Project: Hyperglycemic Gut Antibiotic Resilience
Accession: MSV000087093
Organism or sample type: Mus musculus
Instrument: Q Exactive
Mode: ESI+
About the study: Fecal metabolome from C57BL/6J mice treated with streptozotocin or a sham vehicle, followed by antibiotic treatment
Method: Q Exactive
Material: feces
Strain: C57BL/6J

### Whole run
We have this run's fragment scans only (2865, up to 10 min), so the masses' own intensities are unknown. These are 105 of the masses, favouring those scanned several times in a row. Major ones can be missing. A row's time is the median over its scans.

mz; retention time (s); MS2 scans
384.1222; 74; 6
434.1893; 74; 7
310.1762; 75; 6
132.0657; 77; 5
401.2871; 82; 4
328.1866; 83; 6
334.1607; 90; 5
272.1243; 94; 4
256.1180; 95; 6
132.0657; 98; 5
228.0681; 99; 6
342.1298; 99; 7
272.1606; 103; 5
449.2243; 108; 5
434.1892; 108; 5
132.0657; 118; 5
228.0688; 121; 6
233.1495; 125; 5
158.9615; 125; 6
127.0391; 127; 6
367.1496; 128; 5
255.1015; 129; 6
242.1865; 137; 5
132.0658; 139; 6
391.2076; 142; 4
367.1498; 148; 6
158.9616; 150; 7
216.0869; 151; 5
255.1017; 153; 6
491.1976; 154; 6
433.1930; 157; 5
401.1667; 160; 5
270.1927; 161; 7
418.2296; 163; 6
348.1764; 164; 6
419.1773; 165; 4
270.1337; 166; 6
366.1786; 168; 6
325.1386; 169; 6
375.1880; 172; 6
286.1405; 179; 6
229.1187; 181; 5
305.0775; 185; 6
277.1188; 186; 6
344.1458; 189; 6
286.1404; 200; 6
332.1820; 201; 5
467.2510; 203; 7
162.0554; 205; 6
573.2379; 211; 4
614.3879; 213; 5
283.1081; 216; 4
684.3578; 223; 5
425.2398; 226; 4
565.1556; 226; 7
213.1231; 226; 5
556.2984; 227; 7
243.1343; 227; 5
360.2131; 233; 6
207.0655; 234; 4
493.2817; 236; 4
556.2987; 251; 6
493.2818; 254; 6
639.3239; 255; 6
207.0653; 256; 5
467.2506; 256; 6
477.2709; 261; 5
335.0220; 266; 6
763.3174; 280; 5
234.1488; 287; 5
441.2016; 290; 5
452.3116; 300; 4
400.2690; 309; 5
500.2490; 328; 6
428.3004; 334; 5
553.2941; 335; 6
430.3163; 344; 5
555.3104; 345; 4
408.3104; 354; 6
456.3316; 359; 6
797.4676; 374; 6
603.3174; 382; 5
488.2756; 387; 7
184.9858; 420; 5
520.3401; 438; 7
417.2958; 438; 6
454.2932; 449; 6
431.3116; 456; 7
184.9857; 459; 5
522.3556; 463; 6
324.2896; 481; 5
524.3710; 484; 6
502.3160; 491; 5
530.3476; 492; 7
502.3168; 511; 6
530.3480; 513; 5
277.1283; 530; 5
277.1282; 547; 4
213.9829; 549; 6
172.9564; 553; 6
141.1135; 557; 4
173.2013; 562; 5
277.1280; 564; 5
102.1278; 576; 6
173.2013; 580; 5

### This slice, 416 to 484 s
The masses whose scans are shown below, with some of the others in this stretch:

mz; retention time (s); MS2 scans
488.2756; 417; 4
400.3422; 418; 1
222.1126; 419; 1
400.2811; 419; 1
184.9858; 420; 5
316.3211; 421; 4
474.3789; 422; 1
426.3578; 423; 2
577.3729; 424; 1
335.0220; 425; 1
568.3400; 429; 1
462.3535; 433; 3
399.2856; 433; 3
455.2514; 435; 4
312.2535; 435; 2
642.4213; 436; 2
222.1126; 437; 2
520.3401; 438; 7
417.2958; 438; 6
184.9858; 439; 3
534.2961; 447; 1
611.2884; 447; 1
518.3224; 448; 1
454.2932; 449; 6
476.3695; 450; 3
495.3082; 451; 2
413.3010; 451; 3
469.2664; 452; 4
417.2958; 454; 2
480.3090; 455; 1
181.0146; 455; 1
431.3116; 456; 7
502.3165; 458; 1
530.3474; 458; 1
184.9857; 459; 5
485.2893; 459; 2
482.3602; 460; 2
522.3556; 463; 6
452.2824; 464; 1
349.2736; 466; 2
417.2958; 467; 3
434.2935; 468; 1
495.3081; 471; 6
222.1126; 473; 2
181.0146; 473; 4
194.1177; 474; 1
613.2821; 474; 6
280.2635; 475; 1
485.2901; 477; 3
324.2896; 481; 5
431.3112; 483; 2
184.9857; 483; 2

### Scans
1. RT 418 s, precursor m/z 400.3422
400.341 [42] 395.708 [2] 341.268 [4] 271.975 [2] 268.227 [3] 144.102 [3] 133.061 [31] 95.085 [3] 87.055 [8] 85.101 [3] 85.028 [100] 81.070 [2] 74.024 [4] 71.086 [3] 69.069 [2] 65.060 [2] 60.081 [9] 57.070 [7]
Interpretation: Fragments are those of a acylcarnitine. Mass fits CAR 16:0, C23H45NO4, as [M+H]+.

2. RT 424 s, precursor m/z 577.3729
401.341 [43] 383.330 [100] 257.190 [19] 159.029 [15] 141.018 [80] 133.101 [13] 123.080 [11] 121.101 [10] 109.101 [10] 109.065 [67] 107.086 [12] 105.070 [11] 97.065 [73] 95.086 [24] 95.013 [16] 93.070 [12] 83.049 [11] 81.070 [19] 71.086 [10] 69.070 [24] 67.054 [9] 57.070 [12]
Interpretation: C33H53O8+; most likely C33H52O8 as [M+H]+. No structure assigned. Class: Steroids and steroid derivatives.

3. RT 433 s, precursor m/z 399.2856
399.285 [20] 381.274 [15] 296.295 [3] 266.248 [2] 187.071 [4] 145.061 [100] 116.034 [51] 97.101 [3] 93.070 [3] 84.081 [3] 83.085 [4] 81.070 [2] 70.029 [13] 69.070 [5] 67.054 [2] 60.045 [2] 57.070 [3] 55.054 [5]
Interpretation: Composition C21H39N2O5+; not identified further. Class: Carboxylic acids and derivatives.

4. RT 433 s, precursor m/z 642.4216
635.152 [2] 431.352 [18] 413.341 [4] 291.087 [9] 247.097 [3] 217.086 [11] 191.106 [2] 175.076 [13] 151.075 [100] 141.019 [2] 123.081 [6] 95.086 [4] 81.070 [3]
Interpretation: C34H60NO10+; most likely C34H56O10 as [M+NH4]+. No structure assigned. Class: Prenol lipids.

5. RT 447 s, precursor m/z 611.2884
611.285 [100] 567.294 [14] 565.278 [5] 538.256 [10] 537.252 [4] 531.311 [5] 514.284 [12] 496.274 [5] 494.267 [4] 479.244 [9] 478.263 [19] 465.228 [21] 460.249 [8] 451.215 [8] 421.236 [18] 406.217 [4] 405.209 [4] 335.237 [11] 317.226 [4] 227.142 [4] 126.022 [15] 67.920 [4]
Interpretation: Formula: undetermined. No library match.

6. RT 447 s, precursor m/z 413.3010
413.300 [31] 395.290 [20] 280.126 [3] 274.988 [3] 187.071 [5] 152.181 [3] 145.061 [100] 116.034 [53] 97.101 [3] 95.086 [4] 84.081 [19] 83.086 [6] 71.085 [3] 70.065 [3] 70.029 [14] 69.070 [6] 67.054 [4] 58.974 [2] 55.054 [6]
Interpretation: Composition C22H41N2O5+; not identified further. Class: Carboxylic acids and derivatives.

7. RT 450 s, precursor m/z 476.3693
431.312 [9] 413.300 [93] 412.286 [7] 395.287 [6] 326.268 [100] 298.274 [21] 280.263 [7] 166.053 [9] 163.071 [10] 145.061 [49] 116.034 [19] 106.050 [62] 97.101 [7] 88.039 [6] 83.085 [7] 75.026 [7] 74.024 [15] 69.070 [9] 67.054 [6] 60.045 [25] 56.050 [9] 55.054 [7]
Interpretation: C24H50N3O6+; most likely C24H46N2O6 as [M+NH4]+. No structure assigned.

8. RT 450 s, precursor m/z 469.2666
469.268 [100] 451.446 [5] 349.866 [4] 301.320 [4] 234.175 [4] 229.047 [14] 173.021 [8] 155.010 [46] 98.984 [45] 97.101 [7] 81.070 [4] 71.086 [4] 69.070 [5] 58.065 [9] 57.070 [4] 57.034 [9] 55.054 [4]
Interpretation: Tentative composition C22H42KN2O6+. This ion alone may not settle the call.

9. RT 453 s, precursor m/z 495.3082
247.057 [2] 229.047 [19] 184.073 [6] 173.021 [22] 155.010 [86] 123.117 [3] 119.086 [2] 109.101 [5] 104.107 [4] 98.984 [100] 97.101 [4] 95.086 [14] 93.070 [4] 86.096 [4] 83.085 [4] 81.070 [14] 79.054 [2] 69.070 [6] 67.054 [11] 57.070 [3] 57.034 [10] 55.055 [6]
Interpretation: C24H48O8P+; most likely C24H47O8P as [M+H]+. No structure assigned.

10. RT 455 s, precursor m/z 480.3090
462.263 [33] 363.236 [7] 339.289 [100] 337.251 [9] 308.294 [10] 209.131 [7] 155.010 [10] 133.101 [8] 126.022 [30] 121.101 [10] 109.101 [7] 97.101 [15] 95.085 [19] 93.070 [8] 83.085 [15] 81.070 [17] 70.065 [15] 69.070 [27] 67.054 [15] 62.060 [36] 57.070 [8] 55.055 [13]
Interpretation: LPE 18:1, C23H46NO7P, [M+H]+; lysophosphatidylethanolamine by its class-specific fragments.

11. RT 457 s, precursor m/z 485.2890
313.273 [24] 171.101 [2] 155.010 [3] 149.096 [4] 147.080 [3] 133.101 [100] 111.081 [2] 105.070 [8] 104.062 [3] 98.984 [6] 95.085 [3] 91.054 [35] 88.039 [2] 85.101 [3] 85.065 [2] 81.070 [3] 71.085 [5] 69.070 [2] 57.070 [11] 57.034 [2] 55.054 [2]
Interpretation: Tentatively the lipid LPG 16:0 (C22H45O9P, [M+H]+).

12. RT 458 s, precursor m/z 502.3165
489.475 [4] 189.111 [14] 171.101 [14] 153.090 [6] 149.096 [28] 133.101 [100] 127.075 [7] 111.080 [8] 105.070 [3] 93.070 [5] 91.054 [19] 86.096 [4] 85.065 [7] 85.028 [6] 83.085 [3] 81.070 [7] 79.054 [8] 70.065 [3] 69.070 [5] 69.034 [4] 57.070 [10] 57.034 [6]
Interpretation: Appears at about the same time as scan 11, and together they fit one molecule, C22H45O9P, as [M+H]+ there and [M+NH4]+ here. Without that clue: Likely CCCc1ccc(C2OC(C(O)CO)C3OC(c4ccc(CCC)cc4)OC(CCC)C3O2)cc1 (C29H40O6, [M+NH4]+). Class: Benzene and substituted derivatives.
Structure candidates for C29H40O6 [M+NH4]+, most likely first: 79% CCCc1ccc(C2OC(C(O)CO)C3OC(c4ccc(CCC)cc4)OC(CCC)C3O2)cc1; 21% other

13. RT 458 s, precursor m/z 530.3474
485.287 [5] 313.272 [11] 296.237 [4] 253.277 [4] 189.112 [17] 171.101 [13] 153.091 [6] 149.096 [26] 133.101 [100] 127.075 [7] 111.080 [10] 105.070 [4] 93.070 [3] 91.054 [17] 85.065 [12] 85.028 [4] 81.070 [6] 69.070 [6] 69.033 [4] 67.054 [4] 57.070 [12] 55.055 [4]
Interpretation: C31H48NO6+; most likely C31H44O6 as [M+NH4]+. No structure assigned. Class: Benzene and substituted derivatives.

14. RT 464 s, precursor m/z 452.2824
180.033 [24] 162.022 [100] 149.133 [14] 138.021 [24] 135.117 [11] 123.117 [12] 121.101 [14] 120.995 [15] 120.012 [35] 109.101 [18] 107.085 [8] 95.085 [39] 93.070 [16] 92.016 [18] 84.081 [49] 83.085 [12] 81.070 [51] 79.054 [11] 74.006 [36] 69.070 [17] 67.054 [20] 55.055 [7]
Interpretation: [M+H]+ of C25H41NO4S; best candidate, uncertain: CC(=O)NC(CS(=O)CC=C(C)CCC=C(C)CCC=C(C)CCC=C(C)C)C(=O)O.
Structure candidates for C25H41NO4S [M+H]+, most likely first: 52% CC(=O)NC(CS(=O)CC=C(C)CCC=C(C)CCC=C(C)CCC=C(C)C)C(=O)O; 48% other

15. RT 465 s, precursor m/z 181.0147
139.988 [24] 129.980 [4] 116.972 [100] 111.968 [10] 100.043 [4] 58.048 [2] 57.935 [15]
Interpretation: Likely inorganic or metal-containing ion.

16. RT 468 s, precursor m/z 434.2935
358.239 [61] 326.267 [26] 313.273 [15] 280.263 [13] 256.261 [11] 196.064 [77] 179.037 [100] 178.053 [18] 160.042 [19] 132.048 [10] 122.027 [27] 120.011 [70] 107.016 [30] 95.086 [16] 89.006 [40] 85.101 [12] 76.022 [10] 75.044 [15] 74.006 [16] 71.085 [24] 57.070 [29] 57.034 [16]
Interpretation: [M+H]+ of C22H43NO5S; a weak lead is CCCCCCCCCCCCCCCC(=O)NC(CSCC(O)CO)C(=O)O or something close to it. Class: Carboxylic acids and derivatives.

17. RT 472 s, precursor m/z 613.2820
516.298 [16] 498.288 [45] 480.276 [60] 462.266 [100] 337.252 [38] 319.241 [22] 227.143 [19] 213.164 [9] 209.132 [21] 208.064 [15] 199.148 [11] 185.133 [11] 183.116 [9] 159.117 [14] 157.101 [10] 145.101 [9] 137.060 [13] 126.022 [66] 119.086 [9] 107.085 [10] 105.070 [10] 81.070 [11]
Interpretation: [M+NH4]+ of C26H45NO10S2; a weak lead is 3-Sulfocholyltaurine, CC(CCC(=O)NCCS(=O)(=O)O)C1CCC2C3C(O)CC4CC(OS(=O)(=O)O)CCC4(C)C3CC(O)C12C or something close to it.
Structure candidates for C26H45NO10S2 [M+NH4]+, most likely first: 26% 3-Sulfocholyltaurine, CC(CCC(=O)NCCS(=O)(=O)O)C1CCC2C3C(O)CC4CC(OS(=O)(=O)O)CCC4(C)C3CC(O)C12C; 16% CC(CCC(=O)NCCS(=O)(=O)O)C1CCC2C3C(OS(=O)(=O)O)CC4CC(O)CCC4(C)C3CC(O)C12C; 58% other

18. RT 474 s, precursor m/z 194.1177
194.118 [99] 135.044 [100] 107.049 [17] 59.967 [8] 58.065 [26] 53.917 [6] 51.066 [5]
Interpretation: Neutral losses: C3H9N to 135.044. [M]+ of C11H16NO2; best candidate, uncertain: (4-carboxyphenyl)methyl-trimethylazanium, C[N+](C)(C)Cc1ccc(C(=O)O)cc1.
Structure candidates for C11H16NO2 [M]+, most likely first: 57% (4-carboxyphenyl)methyl-trimethylazanium, C[N+](C)(C)Cc1ccc(C(=O)O)cc1; 6% (3-carboxyphenyl)methyl-trimethylazanium, C[N+](C)(C)Cc1cccc(C(=O)O)c1; 37% other

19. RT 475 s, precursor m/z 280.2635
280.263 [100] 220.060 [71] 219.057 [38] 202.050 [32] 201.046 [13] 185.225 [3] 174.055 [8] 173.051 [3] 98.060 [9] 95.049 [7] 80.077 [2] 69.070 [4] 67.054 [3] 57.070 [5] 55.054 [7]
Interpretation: Tentative composition C18H34NO+. A better scan would help confirm this.

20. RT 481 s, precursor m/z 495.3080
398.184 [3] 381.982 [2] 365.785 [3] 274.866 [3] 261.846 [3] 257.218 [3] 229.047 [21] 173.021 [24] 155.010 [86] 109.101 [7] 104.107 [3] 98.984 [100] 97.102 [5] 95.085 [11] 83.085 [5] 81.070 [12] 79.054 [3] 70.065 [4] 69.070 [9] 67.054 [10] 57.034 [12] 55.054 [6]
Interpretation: C24H48O8P+; most likely C24H47O8P as [M+H]+. No structure assigned. Class: Glycerophospholipids.

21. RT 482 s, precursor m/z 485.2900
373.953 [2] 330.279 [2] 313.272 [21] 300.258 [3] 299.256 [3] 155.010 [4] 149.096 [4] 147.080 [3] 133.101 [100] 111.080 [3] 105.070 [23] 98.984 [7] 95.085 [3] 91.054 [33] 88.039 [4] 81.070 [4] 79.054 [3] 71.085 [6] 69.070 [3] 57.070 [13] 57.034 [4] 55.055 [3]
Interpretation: Tentatively the lipid LPG 16:0 (C22H45O9P, [M+H]+).

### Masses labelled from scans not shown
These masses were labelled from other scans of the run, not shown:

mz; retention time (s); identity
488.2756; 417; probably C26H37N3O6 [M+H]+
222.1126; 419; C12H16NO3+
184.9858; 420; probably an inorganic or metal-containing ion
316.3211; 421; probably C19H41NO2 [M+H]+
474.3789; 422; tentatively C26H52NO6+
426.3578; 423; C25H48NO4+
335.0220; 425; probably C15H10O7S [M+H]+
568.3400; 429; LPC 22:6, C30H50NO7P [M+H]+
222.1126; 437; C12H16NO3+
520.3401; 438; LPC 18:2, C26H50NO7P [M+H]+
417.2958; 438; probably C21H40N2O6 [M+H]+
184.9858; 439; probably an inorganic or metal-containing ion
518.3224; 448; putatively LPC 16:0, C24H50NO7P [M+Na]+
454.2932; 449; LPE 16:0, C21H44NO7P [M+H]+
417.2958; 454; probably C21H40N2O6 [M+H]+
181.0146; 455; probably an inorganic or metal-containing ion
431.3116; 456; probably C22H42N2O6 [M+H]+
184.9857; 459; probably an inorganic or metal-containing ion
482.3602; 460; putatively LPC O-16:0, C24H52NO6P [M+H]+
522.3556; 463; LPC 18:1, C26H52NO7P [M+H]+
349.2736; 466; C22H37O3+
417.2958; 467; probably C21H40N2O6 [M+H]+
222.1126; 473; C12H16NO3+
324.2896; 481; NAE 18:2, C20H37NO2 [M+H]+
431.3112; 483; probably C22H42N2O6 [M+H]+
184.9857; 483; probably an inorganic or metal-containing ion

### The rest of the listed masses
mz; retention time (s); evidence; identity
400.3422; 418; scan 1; CAR 16:0, C23H45NO4 [M+H]+
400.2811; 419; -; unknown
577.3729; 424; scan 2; probably C33H52O8 [M+H]+
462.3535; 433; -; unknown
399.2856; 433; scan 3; C21H39N2O5+
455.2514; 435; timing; probably [M+K]+ of the molecule that gives 417.2958 (C21H40N2O6)
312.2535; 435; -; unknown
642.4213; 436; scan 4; probably C34H56O10 [M+NH4]+
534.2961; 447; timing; probably [M+K]+ of the molecule that gives 518.3224 (putatively LPC 16:0)
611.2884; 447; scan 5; unknown
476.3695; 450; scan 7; probably C24H46N2O6 [M+NH4]+
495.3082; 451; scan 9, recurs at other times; probably C24H47O8P [M+H]+ (perhaps background, or a peak's tail)
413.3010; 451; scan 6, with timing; probably [M+H-H2O]+ of the molecule that gives 431.3116 (C22H42N2O6)
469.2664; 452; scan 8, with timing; probably [M+K]+ of the molecule that gives 431.3116 (C22H42N2O6)
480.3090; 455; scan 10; LPE 18:1, C23H46NO7P [M+H]+
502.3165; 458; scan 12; likely CCCc1ccc(C2OC(C(O)CO)C3OC(c4ccc(CCC)cc4)OC(CCC)C3O2)cc1, C29H40O6 [M+NH4]+
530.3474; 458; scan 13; probably C31H44O6 [M+NH4]+
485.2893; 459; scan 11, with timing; tentatively LPG 16:0, C22H45O9P [M+H]+, though it may just be [M+H]+ of the molecule that gives 502.3165 (C29H40O6)
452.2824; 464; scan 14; tentatively CC(=O)NC(CS(=O)CC=C(C)CCC=C(C)CCC=C(C)CCC=C(C)C)C(=O)O, C25H41NO4S [M+H]+
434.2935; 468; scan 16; tentatively CCCCCCCCCCCCCCCC(=O)NC(CSCC(O)CO)C(=O)O or an isomer, C22H43NO5S [M+H]+
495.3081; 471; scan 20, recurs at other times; probably C24H47O8P [M+H]+ (perhaps background, or a peak's tail)
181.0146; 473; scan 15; probably an inorganic or metal-containing ion
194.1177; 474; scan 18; tentatively (4-carboxyphenyl)methyl-trimethylazanium, C11H16NO2 [M]+, usually a lab contaminant
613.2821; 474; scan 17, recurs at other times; tentatively 3-Sulfocholyltaurine or an isomer, C26H45NO10S2 [M+NH4]+ (perhaps background, or a peak's tail)
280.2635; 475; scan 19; tentatively C18H34NO+
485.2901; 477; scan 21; tentatively LPG 16:0, C22H45O9P [M+H]+

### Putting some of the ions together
- At 438 s, 2 masses probably come from one molecule, C21H40N2O6: 417.2958 [M+H]+ and 455.2514 [M+K]+.
- At 448 s, 2 masses probably come from one molecule, putatively LPC 16:0 (C24H50NO7P): 518.3224 [M+Na]+ and 534.2961 [M+K]+.
- At 456 s, 3 masses probably come from one molecule, C22H42N2O6: 431.3116 [M+H]+, 469.2664 [M+K]+ and 413.3010 [M+H-H2O]+.